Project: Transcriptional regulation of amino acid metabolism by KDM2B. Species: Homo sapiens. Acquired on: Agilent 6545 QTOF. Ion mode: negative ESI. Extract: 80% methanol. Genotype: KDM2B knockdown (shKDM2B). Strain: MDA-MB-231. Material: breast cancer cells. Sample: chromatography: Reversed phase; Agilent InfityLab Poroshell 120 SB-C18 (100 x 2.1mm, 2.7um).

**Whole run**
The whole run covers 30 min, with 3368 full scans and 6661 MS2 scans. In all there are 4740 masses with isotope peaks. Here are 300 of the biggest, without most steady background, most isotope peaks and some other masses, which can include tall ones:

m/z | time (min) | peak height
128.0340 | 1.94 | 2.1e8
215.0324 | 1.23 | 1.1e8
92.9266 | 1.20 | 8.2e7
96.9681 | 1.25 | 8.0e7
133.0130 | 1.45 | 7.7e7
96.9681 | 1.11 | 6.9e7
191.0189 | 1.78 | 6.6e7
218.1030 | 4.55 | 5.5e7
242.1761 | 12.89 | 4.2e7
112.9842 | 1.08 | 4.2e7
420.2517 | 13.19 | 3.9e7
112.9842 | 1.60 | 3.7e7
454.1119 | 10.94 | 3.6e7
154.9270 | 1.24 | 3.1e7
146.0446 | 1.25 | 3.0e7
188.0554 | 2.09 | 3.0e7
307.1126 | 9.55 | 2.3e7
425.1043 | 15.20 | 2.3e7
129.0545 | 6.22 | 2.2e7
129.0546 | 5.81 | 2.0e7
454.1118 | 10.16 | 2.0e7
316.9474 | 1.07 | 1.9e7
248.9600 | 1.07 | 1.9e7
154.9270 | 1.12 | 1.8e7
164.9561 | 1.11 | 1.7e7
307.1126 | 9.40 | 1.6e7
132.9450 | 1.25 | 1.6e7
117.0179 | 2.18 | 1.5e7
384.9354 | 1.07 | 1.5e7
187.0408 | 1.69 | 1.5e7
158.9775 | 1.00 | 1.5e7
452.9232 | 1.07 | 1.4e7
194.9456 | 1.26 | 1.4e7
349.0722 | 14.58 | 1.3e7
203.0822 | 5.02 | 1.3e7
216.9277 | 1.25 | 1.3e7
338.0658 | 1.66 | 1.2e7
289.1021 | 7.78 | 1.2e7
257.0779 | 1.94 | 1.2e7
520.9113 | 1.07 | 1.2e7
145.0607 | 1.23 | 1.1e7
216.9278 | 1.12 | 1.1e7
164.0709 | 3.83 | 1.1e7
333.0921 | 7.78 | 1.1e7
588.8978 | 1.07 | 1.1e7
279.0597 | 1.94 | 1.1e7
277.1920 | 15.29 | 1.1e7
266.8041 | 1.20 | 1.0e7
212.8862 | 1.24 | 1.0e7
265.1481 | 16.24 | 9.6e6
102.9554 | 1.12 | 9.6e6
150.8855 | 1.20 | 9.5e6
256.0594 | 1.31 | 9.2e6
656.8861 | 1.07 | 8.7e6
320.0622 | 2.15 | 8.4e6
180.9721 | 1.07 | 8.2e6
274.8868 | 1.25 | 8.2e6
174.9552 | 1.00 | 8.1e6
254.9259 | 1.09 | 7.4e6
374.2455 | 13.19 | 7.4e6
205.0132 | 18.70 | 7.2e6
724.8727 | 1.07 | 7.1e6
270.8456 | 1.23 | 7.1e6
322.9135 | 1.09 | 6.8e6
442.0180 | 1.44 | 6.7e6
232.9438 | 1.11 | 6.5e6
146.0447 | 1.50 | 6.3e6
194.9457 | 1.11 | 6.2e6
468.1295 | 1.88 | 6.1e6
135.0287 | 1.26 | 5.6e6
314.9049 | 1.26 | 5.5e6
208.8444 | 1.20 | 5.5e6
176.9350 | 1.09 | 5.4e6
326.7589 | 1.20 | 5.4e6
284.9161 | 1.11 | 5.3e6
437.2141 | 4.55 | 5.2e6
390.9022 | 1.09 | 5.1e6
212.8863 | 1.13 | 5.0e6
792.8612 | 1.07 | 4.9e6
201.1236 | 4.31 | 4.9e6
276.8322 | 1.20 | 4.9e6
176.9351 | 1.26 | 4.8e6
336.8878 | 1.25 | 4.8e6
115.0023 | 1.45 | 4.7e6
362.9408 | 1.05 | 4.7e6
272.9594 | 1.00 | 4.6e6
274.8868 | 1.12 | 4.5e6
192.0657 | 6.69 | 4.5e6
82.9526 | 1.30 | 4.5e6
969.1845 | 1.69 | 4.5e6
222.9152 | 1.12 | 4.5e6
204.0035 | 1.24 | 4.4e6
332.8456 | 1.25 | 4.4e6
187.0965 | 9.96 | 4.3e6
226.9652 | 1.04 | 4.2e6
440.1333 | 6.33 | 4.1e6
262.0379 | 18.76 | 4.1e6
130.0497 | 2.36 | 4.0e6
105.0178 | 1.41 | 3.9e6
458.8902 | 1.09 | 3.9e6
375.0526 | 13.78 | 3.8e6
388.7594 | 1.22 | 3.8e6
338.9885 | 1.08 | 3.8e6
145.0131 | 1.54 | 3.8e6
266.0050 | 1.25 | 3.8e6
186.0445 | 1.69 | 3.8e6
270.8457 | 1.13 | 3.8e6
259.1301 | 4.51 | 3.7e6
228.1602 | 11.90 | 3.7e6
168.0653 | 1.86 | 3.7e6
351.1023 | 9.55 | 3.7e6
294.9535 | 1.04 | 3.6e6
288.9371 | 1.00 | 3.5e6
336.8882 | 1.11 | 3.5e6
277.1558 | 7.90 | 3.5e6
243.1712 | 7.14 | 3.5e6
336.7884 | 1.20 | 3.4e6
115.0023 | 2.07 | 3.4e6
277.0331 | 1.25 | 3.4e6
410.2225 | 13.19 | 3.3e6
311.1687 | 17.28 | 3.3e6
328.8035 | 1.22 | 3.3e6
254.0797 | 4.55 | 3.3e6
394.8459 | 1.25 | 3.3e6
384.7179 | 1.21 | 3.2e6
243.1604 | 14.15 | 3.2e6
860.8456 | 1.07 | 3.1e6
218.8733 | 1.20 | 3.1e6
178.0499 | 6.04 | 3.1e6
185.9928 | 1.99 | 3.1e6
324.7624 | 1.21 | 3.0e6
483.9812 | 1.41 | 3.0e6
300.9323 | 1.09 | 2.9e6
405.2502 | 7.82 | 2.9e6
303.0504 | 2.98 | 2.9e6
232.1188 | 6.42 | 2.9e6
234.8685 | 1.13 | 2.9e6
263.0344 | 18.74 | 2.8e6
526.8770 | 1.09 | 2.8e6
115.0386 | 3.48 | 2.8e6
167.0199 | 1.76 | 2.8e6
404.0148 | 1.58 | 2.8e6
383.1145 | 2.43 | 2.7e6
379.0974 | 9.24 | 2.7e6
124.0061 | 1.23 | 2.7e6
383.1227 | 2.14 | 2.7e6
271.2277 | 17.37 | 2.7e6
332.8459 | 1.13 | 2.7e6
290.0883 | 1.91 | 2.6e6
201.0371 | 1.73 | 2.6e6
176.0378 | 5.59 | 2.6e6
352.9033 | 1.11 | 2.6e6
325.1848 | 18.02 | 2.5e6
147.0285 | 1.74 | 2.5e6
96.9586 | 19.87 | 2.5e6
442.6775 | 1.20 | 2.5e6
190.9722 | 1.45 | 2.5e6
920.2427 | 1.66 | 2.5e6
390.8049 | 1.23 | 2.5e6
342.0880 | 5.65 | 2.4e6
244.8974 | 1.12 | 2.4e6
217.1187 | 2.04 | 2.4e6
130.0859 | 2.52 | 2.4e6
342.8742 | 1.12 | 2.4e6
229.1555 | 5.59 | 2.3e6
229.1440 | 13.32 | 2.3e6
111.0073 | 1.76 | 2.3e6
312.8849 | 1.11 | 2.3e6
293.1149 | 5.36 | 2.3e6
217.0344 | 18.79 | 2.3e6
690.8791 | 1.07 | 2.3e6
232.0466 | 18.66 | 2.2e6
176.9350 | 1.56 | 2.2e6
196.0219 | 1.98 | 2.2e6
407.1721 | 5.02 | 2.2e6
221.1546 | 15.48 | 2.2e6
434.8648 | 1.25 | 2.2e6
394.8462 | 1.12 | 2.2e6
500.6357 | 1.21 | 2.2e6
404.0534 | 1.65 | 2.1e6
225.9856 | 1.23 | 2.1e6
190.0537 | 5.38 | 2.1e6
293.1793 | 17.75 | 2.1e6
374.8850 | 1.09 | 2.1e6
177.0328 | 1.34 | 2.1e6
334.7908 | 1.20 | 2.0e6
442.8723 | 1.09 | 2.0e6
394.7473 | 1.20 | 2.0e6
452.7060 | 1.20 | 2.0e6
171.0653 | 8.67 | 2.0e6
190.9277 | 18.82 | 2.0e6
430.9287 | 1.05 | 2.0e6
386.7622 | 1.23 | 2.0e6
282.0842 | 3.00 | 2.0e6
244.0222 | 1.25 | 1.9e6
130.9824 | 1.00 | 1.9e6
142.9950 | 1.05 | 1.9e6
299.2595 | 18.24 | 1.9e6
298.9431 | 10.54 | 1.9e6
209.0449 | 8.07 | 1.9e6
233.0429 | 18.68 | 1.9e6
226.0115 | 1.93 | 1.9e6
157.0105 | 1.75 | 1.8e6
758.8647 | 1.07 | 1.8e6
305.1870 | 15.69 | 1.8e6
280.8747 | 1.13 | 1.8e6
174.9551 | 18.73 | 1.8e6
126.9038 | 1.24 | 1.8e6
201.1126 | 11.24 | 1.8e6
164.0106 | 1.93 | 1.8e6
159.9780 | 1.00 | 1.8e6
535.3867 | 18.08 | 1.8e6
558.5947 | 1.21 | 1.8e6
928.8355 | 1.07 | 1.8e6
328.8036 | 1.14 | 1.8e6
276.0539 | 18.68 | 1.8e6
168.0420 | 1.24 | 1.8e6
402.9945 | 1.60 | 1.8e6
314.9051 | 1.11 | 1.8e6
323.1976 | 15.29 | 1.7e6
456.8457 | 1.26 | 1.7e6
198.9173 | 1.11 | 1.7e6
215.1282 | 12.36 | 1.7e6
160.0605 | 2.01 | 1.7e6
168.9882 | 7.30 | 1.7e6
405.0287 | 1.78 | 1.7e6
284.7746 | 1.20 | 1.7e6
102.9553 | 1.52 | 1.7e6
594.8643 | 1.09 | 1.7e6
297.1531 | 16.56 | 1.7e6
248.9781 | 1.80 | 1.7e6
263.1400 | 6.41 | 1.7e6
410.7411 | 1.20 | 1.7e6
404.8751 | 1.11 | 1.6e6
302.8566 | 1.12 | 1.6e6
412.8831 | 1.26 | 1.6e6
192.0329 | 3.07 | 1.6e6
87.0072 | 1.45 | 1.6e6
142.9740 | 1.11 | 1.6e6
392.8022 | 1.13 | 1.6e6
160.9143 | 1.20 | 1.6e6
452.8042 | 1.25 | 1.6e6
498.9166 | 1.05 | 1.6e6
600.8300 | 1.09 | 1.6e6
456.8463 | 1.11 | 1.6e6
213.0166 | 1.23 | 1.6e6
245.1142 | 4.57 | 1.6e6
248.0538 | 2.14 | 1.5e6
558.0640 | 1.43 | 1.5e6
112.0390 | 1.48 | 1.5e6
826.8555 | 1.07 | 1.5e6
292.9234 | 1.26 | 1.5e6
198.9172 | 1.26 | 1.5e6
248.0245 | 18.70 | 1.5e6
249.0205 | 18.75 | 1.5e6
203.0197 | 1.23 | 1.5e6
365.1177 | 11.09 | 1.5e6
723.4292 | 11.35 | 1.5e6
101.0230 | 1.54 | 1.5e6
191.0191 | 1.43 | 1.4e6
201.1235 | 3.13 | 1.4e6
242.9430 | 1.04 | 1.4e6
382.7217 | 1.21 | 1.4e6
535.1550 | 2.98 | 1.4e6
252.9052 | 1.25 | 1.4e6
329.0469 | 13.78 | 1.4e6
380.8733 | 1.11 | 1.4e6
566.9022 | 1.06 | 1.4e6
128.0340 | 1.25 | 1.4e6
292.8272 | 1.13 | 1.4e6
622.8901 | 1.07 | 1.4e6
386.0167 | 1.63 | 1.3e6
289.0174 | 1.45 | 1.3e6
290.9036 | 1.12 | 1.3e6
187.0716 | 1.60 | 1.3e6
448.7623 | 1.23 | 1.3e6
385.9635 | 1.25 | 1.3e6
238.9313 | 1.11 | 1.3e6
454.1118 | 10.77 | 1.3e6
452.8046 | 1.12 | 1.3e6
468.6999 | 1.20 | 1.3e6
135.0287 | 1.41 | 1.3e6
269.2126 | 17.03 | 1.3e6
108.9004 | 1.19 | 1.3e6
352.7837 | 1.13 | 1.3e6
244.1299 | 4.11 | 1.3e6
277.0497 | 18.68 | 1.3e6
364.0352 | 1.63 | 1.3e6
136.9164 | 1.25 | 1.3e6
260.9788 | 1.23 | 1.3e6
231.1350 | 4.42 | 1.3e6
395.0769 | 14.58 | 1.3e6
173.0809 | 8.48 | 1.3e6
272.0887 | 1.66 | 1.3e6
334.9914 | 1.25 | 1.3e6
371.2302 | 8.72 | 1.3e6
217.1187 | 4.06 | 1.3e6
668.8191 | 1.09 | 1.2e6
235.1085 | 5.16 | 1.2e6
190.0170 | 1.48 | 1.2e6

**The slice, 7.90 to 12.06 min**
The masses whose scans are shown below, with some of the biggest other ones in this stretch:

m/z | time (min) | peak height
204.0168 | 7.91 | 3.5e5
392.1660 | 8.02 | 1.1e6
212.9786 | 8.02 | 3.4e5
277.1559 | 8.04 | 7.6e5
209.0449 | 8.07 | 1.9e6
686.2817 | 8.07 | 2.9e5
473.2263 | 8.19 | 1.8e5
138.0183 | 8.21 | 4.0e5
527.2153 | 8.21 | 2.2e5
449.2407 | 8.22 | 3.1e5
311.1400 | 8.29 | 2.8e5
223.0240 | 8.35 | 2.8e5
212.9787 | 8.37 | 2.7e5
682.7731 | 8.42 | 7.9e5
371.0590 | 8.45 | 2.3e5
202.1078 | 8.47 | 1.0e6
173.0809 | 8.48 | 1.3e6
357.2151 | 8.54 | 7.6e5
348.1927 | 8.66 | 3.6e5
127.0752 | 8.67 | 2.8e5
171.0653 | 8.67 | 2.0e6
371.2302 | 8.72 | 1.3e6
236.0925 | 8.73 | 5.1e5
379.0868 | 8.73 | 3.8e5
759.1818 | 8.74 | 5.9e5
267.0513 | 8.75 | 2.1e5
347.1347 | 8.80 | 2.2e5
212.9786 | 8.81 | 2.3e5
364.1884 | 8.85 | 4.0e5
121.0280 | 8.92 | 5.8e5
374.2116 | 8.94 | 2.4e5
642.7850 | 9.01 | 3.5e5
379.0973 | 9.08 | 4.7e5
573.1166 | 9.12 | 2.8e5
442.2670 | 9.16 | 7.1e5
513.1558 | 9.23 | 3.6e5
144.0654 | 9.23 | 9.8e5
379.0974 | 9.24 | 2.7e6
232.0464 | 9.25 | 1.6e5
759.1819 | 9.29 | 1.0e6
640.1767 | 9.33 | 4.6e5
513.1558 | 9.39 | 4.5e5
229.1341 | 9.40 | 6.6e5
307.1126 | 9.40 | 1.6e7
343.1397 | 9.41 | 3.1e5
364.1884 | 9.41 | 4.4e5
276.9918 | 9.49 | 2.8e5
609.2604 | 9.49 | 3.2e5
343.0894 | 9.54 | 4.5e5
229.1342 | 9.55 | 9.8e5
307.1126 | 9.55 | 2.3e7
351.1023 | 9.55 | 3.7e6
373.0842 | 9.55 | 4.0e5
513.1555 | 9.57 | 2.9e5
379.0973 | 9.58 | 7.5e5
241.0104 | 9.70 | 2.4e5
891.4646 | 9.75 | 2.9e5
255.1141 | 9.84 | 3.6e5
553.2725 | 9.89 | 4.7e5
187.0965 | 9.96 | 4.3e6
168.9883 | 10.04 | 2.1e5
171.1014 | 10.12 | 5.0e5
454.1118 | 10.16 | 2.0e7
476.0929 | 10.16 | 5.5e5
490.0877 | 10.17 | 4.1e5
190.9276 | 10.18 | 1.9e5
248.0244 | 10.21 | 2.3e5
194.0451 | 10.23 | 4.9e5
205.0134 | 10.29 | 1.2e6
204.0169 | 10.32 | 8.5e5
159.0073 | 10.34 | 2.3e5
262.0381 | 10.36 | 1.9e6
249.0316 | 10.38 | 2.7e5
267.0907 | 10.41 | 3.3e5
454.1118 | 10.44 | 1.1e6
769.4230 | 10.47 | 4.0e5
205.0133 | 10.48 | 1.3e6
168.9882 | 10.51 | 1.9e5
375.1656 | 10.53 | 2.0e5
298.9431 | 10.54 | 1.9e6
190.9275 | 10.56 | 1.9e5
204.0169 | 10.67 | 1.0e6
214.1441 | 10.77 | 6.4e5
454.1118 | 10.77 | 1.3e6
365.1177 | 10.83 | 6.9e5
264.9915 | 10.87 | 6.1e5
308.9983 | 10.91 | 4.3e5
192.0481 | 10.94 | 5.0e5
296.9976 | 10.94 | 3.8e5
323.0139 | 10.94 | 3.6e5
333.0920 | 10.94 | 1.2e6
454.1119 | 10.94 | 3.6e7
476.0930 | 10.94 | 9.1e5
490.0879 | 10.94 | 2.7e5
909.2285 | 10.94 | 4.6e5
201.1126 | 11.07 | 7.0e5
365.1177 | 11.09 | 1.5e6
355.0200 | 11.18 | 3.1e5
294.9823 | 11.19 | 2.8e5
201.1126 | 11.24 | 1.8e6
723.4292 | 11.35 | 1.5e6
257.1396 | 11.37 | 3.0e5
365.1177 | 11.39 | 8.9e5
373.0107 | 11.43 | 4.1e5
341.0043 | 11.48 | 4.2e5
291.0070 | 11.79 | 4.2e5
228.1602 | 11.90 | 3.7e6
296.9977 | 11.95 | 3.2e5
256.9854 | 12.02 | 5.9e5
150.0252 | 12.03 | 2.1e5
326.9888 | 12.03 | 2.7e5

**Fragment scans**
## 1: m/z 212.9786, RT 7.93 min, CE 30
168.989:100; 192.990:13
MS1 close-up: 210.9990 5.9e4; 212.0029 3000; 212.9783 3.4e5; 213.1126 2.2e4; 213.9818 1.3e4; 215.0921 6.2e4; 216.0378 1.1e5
[M-H]- of C4HF7O2: PFBA, O=C(O)C(F)(F)C(F)(F)C(F)(F)F.
Structure candidates for C4HF7O2 [M-H]-, most likely first: 0.94 PFBA, O=C(O)C(F)(F)C(F)(F)C(F)(F)F; 0.06 none of these

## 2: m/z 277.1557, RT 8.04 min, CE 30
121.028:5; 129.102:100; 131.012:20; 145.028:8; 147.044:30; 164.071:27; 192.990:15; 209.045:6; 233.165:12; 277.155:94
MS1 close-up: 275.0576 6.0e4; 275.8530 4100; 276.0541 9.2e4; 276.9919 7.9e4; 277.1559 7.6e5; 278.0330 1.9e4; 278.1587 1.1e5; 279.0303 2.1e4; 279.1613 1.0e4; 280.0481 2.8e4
Assigned product ions: 233.165 C14H21N2O-, 164.071 C9H10NO2-, 147.044 C9H7O2-, 129.102 C6H13N2O-. The ion is C15H21N2O3-. Class: Carboxylic acids and derivatives.

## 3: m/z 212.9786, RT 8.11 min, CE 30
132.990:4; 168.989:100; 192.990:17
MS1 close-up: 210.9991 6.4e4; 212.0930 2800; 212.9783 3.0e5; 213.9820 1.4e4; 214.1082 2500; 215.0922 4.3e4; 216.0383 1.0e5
[M-H]- of C4HF7O2: PFBA, O=C(O)C(F)(F)C(F)(F)C(F)(F)F.
Structure candidates for C4HF7O2 [M-H]-, most likely first: 0.94 PFBA, O=C(O)C(F)(F)C(F)(F)C(F)(F)F; 0.06 none of these

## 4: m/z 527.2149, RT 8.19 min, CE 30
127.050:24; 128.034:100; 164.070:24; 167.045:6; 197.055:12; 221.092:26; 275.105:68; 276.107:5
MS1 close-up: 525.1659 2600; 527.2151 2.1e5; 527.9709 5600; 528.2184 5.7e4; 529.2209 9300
Assigned ions: 275.105 C19H15O2-, 221.092 C11H13N2O3-, 128.034 C5H6NO3-. Ion C26H31N4O8-, likely [M-H]- of C26H32N4O8; structure open.
Structure candidates for C26H32N4O8 [M-H]-, most likely first: 0.14 NC(Cc1ccccc1)C(=O)NC(CO)C(=O)NC(CCC(=O)O)C(=O)NC(Cc1ccccc1)C(=O)O (in silico); 0.86 none of these

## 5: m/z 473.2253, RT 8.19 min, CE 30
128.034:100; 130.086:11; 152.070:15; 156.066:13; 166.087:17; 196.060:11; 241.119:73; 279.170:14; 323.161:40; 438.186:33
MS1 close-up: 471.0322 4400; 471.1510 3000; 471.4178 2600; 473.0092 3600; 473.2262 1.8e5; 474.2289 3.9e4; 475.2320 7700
Assigned product ions: 279.170 C15H23N2O3-, 166.087 C9H12NO2-, 152.070 C8H10NO2-, 128.034 C5H6NO3-. Ion C20H33N4O9-, likely [M-H]- of C20H34N4O9; structure open.

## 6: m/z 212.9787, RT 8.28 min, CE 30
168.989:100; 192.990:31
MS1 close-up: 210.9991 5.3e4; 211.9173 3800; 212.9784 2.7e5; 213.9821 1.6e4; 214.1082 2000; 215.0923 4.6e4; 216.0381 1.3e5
[M-H]- of C4HF7O2: PFBA, O=C(O)C(F)(F)C(F)(F)C(F)(F)F.
Structure candidates for C4HF7O2 [M-H]-, most likely first: 0.95 PFBA, O=C(O)C(F)(F)C(F)(F)C(F)(F)F; 0.05 none of these

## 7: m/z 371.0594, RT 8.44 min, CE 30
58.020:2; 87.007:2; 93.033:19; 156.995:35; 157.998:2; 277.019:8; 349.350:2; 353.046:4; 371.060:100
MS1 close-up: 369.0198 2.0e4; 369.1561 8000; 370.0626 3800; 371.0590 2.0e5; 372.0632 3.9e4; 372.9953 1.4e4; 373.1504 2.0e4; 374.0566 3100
Losses from the precursor: H2O to 353.046.

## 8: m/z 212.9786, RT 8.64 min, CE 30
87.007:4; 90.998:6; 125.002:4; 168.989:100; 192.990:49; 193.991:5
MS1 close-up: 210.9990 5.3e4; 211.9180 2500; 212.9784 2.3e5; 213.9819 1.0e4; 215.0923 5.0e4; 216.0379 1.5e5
[M-H]- of C4HF7O2: PFBA, O=C(O)C(F)(F)C(F)(F)C(F)(F)F.
Structure candidates for C4HF7O2 [M-H]-, most likely first: 0.93 PFBA, O=C(O)C(F)(F)C(F)(F)C(F)(F)F; 0.07 none of these

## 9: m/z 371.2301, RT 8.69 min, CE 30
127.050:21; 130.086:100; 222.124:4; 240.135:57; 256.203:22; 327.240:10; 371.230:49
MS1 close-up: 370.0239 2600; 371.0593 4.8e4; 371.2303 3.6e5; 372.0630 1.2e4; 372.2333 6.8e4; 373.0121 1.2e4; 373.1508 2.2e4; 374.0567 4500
Peaks explained: 130.086 C6H12NO2-, 127.050 C5H7N2O2-. The ion is C17H31N4O5-.

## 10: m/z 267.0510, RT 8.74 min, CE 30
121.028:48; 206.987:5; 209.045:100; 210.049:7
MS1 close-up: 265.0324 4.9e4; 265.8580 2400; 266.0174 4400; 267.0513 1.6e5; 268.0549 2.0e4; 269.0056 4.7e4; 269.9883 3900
Assigned product ions: 209.045 C10H9O5-, 121.028 C7H5O2-. Ion C12H11O7-, likely [M-H]- of C12H12O7; structure open.
Structure candidates for C12H12O7 [M-H]-, most likely first: 0.14 O=C(O)COC(=O)c1ccc(C(=O)OCCO)cc1 (in silico); 0.86 none of these

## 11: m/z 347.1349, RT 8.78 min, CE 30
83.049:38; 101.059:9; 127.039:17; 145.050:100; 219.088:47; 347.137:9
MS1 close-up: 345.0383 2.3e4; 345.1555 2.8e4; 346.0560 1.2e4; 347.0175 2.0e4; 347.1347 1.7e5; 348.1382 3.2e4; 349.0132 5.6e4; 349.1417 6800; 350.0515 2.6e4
Fragments: 145.050 C6H9O4-, 127.039 C6H7O3-, 83.049 C5H7O-. The ion is C15H23O9-.

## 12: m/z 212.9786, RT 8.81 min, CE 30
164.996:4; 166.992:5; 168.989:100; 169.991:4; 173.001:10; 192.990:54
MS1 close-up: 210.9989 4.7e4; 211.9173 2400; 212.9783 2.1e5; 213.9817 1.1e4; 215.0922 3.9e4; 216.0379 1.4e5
[M-H]- of C4HF7O2: PFBA, O=C(O)C(F)(F)C(F)(F)C(F)(F)F.
Structure candidates for C4HF7O2 [M-H]-, most likely first: 0.95 PFBA, O=C(O)C(F)(F)C(F)(F)C(F)(F)F; 0.05 none of these

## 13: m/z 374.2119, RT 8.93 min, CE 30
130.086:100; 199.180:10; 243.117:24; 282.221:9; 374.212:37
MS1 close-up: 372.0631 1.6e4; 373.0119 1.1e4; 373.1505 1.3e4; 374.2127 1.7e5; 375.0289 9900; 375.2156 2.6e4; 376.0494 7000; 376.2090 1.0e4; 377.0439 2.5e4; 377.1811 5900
Fragments: 199.180 C11H23N2O-, 130.086 C6H12NO2-. The ion is C17H32N3O4S-.

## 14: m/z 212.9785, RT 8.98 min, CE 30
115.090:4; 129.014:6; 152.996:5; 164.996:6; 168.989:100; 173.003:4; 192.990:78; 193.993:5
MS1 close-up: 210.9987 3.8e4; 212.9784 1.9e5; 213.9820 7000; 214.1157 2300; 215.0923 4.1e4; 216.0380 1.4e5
[M-H]- of C4HF7O2: PFBA, O=C(O)C(F)(F)C(F)(F)C(F)(F)F.
Structure candidates for C4HF7O2 [M-H]-, most likely first: 0.94 PFBA, O=C(O)C(F)(F)C(F)(F)C(F)(F)F; 0.06 none of these

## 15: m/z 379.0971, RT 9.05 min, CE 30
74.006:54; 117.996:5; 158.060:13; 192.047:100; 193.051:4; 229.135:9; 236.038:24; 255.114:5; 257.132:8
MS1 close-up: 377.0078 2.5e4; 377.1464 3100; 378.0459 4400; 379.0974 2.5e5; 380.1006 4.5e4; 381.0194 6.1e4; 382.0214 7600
Fragments: 192.047 C10H10NOS-, 158.060 C10H8NO-, 117.996 C3H4NO2S-, 74.006 C2H4NS-. Ion C17H19N2O6S-, likely [M-H]- of C17H20N2O6S; structure open.
Structure candidates for C17H20N2O6S [M-H]-, most likely first: 0.16 CC1(C)SC(C(NC(=O)Cc2ccccc2)C(=O)O)N(C=O)C1C(=O)O; 0.12 CC1(C)SC2C(NC(=O)C(C(=O)O)c3ccccc3)C(O)N2C1C(=O)O; 0.05 CC1(C)SC(C(C=O)NC(=O)C(C(=O)O)c2ccccc2)NC1C(=O)O; 0.05 CC1(NC(=O)Cc2ccccc2)SC(C)(C)C(C(=O)O)(C(=O)O)N1C=O; 0.62 none of these

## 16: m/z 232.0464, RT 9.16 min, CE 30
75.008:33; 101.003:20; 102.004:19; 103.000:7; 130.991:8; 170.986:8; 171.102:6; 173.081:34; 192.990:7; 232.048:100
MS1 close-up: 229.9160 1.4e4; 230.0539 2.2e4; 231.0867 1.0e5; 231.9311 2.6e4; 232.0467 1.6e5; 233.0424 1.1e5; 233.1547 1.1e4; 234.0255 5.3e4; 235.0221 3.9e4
Unassigned.

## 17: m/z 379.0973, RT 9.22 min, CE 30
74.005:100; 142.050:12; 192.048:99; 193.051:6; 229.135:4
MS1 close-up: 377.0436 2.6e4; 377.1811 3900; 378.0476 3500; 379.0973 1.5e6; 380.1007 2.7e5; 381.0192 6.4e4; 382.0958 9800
Ion C17H19N2O6S-, likely [M-H]- of C17H20N2O6S; structure open.
Structure candidates for C17H20N2O6S [M-H]-, most likely first: 0.17 CC1(C)SC(C(NC(=O)Cc2ccccc2)C(=O)O)N(C=O)C1C(=O)O; 0.12 CC1(C)SC2C(NC(=O)C(C(=O)O)c3ccccc3)C(O)N2C1C(=O)O; 0.05 CC1(C)SC(C(C=O)NC(=O)C(C(=O)O)c2ccccc2)NC1C(=O)O; 0.05 CC1(NC(=O)Cc2ccccc2)SC(C)(C)C(C(=O)O)(C(=O)O)N1C=O; 0.61 none of these

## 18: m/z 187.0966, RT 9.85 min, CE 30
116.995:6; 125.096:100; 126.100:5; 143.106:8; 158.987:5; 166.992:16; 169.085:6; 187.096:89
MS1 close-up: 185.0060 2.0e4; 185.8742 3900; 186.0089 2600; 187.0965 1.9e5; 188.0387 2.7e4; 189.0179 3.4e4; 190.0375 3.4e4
Assigned product ions: 169.085 C9H13O3-, 143.106 C8H15O2-, 125.096 C8H13O-. Ion C9H15O4-, likely [M-H]- of C9H16O4; structure open.
Structure candidates for C9H16O4 [M-H]-, most likely first: 0.32 Azelaic acid, O=C(O)CCCCCCCC(=O)O; 0.03 Aspinonene, CC(O)C=CC(O)(CO)C1OC1C; 0.65 none of these

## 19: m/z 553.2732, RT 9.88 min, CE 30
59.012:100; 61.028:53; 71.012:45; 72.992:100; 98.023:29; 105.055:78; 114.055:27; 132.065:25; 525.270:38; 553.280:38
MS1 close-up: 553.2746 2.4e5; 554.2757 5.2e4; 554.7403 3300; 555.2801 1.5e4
Peaks explained: 132.065 C5H10NO3-, 114.055 C5H8NO2-, 105.055 C4H9O3-, 72.992 C2HO3-, 61.028 C2H5O2-, 59.012 C2H3O2-. The ion is C22H41N4O12-.

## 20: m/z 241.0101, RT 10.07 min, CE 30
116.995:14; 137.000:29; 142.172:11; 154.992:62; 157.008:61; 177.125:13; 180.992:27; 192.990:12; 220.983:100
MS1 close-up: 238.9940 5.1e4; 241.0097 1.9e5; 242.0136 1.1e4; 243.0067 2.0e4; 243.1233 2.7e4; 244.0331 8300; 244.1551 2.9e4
Peaks explained: 157.008 C5H2F5-, 137.000 C5HF4-, 116.995 C5F3-. Best ion formula, uncertain: C6H4F7O2-.

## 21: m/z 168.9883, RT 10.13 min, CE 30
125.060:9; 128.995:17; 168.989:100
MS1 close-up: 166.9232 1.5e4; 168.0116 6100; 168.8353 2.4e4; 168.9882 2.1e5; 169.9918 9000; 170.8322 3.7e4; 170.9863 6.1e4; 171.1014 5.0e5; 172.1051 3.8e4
Reads as inorganic or metal-containing ion. This scan alone may not settle the call.

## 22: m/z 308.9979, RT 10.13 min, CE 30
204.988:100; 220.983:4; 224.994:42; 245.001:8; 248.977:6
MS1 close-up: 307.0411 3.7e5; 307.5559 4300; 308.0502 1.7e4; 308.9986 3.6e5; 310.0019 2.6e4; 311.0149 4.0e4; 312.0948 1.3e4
Ion C7H5F7NaO4-, likely [M-H+HCOONa]- of C6H5F7O2; structure open. Another ion of the same compound would help confirm this.

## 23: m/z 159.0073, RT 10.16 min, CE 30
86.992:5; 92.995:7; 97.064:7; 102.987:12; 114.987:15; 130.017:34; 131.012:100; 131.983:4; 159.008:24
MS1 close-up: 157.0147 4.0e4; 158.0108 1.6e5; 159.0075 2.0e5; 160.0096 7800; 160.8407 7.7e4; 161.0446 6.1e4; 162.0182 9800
Losses from the precursor: CO to 131.012. Ion C9H3O3-, likely [M-H]- of C9H4O3; structure open.

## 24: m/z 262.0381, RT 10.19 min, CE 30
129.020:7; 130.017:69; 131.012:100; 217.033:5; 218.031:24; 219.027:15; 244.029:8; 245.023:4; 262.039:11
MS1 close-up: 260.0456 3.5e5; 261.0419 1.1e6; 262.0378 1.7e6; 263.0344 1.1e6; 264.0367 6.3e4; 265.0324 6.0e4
Reads as metal adduct ion.

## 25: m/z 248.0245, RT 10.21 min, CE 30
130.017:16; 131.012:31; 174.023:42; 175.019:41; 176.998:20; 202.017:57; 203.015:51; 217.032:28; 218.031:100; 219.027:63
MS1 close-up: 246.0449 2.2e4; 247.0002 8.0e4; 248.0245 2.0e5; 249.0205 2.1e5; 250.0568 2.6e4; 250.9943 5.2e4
Losses from the precursor: CH2O2 to 202.017, C2H2O3 to 174.023.

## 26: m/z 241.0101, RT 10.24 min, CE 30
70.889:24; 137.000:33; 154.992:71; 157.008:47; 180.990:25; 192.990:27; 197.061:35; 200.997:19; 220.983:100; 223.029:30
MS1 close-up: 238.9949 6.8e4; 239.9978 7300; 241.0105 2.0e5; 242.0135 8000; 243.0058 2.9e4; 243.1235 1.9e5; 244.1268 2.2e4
Peaks explained: 157.008 C5H2F5-, 137.000 C5HF4-. Best ion formula, uncertain: C6H4F7O2-.

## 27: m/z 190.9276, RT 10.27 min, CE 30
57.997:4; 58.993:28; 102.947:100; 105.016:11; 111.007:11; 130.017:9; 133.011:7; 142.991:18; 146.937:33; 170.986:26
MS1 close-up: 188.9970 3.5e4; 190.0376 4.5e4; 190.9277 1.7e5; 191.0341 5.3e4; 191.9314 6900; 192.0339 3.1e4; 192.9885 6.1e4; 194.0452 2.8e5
Reads as inorganic or metal-containing ion.

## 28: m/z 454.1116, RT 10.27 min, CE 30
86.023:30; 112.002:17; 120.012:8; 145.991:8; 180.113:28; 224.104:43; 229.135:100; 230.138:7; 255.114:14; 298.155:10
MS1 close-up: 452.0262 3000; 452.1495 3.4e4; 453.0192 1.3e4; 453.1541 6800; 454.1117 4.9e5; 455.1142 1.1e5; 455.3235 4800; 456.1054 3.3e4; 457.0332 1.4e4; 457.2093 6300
Fragment formulas: 255.114 C12H19N2O2S-, 180.113 C9H14N3O-, 120.012 C3H6NO2S-, 112.002 C4H2NO3-. Best ion formula, uncertain: C19H24N3O6S2-.

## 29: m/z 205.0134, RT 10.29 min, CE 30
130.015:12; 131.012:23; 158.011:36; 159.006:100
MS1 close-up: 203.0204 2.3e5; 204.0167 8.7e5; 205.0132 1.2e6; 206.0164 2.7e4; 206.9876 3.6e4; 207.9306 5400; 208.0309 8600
Losses from the precursor: CH2O2 to 159.006, C2H2O3 to 131.012. Best ion formula, uncertain: C10H5O5-. Another ion of the same compound would help confirm this.

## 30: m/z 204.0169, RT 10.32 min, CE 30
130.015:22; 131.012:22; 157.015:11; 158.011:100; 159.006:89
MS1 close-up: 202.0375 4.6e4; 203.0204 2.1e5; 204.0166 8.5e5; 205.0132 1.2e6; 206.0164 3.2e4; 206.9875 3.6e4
Losses from the precursor: CH2O2 to 158.011, C2H2O3 to 130.015.

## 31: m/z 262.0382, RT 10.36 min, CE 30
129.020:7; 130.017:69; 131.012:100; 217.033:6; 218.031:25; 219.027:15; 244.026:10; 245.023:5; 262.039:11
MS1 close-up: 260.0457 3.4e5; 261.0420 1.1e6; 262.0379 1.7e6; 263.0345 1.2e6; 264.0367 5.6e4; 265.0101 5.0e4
Reads as metal adduct ion.

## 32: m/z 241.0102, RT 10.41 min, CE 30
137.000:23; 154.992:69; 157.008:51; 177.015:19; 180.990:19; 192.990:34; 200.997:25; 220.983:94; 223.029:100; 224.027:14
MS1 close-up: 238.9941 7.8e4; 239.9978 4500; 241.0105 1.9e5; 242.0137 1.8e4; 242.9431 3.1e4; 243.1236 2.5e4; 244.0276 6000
The ion is C6H4F7O2-. This scan alone may not settle the call.

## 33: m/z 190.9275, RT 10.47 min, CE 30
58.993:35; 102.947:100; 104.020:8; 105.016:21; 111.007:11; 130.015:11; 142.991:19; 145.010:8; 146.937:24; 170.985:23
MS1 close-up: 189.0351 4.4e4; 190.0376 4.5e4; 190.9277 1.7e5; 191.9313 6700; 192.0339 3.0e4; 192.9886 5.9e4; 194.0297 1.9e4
Reads as inorganic or metal-containing ion.

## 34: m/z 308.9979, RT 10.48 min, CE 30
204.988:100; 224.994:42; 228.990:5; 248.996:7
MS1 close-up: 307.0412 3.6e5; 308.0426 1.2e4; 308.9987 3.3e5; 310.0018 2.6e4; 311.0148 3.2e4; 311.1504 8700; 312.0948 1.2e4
Ion C7H5F7NaO4-, likely [M-H+HCOONa]- of C6H5F7O2; structure open. Another ion of the same compound would help confirm this.

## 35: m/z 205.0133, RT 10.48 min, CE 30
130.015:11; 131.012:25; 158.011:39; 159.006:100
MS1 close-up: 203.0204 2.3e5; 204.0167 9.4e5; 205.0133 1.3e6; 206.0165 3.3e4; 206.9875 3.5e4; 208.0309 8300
Losses from the precursor: CH2O2 to 159.006, C2H2O3 to 131.012. Best ion formula, uncertain: C10H5O5-. Another ion of the same compound would help confirm this.

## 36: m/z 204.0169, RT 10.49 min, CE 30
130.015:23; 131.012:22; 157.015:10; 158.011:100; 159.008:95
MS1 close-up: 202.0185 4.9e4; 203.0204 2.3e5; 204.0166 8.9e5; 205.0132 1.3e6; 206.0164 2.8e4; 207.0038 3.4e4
Losses from the precursor: CH2O2 to 158.011, C2H2O3 to 130.015.

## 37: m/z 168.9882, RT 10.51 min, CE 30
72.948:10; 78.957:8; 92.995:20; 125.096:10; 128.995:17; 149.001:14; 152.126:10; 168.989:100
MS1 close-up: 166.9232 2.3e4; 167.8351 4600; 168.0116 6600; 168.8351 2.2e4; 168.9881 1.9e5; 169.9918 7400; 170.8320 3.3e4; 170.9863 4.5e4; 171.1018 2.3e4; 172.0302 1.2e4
Reads as inorganic or metal-containing ion. This scan alone may not settle the call.

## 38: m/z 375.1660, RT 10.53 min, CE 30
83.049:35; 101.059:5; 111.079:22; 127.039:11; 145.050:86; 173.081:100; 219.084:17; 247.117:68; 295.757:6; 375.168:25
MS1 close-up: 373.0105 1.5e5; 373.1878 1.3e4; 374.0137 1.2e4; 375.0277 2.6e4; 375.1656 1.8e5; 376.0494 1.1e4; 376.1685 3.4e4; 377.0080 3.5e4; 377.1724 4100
The ion is C17H27O9-.

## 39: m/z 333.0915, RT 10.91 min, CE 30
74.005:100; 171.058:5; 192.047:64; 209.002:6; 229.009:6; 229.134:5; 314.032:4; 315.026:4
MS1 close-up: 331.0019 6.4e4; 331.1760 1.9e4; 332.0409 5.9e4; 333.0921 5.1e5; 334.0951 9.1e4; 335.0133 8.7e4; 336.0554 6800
Peaks explained: 192.047 C10H10NOS-, 171.058 C7H11N2OS-. Putatively Penicillin G (C16H18N2O4S, [M-H]-): C(=O)(O)C1N2C(=O)C(NC(=O)Cc3ccccc3)C2SC1(C)C

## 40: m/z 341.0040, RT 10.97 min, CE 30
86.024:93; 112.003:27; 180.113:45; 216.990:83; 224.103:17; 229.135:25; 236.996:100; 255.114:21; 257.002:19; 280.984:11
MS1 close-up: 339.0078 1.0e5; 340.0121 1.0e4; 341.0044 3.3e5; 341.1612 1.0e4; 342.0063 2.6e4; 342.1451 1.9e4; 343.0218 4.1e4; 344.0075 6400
Unknown.

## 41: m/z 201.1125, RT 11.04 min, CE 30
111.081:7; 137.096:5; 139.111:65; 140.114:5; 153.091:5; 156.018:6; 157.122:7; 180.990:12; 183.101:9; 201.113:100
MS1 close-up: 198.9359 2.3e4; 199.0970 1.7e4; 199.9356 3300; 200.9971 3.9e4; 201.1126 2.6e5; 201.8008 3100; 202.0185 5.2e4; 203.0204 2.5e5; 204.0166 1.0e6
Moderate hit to Sebacic acid, O=C(O)CCCCCCCCC(=O)O; C10H18O4 as [M-H]-. The formula is firmer than the structure.

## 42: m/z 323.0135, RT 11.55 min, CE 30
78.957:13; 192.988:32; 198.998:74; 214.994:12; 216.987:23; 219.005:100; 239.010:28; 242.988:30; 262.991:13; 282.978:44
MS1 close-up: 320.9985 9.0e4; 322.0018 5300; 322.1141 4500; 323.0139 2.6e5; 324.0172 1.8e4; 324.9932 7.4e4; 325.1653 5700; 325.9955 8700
This mass peaks at the same time as that of scan 22, and together they fit one molecule, C6H5F7O2, as [M-H+HCOONa]- there and [M-H+CH3COONa]- here. Without that clue: Losses from the precursor: C2H4O2 to 262.991.

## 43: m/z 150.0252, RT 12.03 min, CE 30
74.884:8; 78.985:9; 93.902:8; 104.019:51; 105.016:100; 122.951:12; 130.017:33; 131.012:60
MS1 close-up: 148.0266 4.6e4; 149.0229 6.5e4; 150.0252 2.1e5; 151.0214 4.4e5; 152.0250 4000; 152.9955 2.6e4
Losses from the precursor: HF to 130.017, CH2O2 to 104.019.

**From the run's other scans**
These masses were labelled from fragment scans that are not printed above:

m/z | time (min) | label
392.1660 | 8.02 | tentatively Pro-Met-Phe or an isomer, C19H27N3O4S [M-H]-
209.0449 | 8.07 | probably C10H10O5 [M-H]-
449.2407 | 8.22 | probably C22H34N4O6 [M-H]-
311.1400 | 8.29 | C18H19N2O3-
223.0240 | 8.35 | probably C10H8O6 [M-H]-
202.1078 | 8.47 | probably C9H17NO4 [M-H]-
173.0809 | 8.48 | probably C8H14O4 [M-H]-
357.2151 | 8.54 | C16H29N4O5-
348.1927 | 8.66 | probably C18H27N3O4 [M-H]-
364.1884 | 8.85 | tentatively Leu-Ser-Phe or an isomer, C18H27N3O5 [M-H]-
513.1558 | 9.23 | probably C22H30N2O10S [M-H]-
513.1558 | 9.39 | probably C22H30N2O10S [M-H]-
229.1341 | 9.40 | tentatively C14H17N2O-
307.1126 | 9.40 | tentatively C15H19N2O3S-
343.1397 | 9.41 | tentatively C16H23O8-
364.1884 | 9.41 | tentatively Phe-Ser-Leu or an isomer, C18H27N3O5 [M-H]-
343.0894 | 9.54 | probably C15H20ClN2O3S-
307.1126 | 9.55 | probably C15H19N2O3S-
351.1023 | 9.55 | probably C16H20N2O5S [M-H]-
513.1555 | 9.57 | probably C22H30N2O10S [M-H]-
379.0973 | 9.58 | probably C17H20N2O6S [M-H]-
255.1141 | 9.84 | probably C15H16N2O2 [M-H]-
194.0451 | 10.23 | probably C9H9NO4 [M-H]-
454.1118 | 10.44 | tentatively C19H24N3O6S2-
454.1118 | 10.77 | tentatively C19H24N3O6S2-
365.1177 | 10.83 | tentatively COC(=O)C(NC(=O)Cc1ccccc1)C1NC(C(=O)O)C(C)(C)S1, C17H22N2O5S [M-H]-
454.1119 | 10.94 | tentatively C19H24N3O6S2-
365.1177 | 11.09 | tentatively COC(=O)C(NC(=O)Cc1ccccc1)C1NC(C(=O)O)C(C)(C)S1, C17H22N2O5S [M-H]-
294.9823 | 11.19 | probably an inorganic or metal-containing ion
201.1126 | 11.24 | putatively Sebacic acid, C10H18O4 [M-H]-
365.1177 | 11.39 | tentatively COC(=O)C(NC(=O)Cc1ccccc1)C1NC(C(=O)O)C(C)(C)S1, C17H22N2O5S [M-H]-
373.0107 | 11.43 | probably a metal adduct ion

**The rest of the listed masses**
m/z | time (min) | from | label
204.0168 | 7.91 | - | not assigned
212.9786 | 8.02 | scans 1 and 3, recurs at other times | PFBA, C4HF7O2 [M-H]-, usually a lab contaminant (perhaps background, or a peak's tail)
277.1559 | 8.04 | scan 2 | C15H21N2O3-
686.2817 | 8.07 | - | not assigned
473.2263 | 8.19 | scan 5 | probably C20H34N4O9 [M-H]-
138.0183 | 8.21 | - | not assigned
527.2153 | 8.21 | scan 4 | probably C26H32N4O8 [M-H]-
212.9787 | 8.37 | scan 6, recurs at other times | PFBA, C4HF7O2 [M-H]-, usually a lab contaminant (perhaps background, or a peak's tail)
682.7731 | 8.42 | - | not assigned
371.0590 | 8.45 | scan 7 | not assigned
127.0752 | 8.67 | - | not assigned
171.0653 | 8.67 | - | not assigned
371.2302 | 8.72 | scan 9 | C17H31N4O5-
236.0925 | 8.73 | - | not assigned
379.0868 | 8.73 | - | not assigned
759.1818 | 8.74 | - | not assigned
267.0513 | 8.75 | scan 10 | probably C12H12O7 [M-H]-
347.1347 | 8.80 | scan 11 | C15H23O9-
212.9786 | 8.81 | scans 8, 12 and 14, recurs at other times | PFBA, C4HF7O2 [M-H]-, usually a lab contaminant (perhaps background, or a peak's tail)
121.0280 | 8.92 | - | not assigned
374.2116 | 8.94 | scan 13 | C17H32N3O4S-
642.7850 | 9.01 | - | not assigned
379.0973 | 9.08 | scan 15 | probably C17H20N2O6S [M-H]-
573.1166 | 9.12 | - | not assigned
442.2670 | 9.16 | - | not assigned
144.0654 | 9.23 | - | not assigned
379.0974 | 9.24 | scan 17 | probably C17H20N2O6S [M-H]-
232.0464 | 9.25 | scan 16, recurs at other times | not assigned (perhaps background, or a peak's tail)
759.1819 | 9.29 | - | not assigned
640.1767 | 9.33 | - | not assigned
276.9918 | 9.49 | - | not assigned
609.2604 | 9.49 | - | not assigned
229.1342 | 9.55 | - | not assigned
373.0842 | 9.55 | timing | probably [M+Na-2H]- of the molecule that gives 351.1023 (C16H20N2O5S)
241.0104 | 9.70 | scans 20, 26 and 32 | tentatively C6H4F7O2-
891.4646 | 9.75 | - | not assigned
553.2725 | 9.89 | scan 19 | C22H41N4O12-
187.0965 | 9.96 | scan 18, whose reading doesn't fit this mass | not assigned
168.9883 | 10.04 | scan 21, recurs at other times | probably an inorganic or metal-containing ion (perhaps background, or a peak's tail)
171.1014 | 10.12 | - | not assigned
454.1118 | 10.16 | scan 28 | tentatively C19H24N3O6S2-, which with 490.0877 and 476.0929 fits [M-H]- of C19H25N3O6S2
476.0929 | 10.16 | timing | probably [M+Na-2H]- of the molecule that gives 454.1118 (tentatively C19H25N3O6S2)
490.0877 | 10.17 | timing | probably [M+Cl]- of the molecule that gives 454.1118 (tentatively C19H25N3O6S2)
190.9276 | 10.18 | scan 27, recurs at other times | probably an inorganic or metal-containing ion (perhaps background, or a peak's tail)
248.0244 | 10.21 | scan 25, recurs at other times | not assigned (perhaps background, or a peak's tail)
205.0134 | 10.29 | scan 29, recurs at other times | tentatively C10H5O5- (perhaps background, or a peak's tail)
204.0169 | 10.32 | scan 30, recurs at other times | not assigned (perhaps background, or a peak's tail)
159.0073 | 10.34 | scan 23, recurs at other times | probably C9H4O3 [M-H]- (perhaps background, or a peak's tail)
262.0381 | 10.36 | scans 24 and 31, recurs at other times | probably a metal adduct ion (perhaps background, or a peak's tail)
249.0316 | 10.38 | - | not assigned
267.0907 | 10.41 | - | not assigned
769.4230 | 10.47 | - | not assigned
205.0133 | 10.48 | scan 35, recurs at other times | tentatively C10H5O5- (perhaps background, or a peak's tail)
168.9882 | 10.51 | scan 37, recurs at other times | probably an inorganic or metal-containing ion (perhaps background, or a peak's tail)
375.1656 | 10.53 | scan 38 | C17H27O9-
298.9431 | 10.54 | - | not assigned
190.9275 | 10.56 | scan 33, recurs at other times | probably an inorganic or metal-containing ion (perhaps background, or a peak's tail)
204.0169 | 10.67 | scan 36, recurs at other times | not assigned (perhaps background, or a peak's tail)
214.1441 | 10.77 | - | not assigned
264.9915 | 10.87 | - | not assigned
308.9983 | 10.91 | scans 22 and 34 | probably C6H5F7O2 [M-H+HCOONa]-
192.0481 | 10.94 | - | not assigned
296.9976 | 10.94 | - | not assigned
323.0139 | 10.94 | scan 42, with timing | probably [M-H+CH3COONa]- of the molecule that gives 308.9983 (C6H5F7O2)
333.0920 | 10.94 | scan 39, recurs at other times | putatively Penicillin G, C16H18N2O4S [M-H]- (perhaps background, or a peak's tail)
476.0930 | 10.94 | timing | probably [M+Na-2H]- of the molecule that gives 454.1119 (tentatively C19H25N3O6S2)
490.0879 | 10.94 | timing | probably [M+Cl]- of the molecule that gives 454.1119 (tentatively C19H25N3O6S2)
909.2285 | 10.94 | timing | probably [2M-H]- of the molecule that gives 454.1119 (tentatively C19H25N3O6S2)
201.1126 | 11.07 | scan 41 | tentatively Sebacic acid or an isomer, C10H18O4 [M-H]-
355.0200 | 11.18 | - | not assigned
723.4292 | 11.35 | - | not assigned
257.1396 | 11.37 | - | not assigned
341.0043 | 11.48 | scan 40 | not assigned
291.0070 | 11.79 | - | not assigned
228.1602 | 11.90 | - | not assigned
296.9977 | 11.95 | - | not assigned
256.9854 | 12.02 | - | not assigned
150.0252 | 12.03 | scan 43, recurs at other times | not assigned (perhaps background, or a peak's tail)
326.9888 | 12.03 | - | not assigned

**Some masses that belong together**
- At 9.55 min, 2 masses probably come from one molecule, C16H20N2O5S: 351.1023 [M-H]- and 373.0842 [M+Na-2H]-.
- At 10.16 min, 3 masses probably come from one molecule, C19H25N3O6S2: 454.1118 [M-H]-, 490.0877 [M+Cl]- and 476.0929 [M+Na-2H]-.
- At 10.91 min, 2 masses probably come from one molecule, C6H5F7O2: 308.9983 [M-H+HCOONa]- and 323.0139 [M-H+CH3COONa]-.
- At 10.94 min, 4 masses probably come from one molecule, C19H25N3O6S2: 454.1119 [M-H]-, 490.0879 [M+Cl]-, 476.0930 [M+Na-2H]- and 909.2285 [2M-H]-.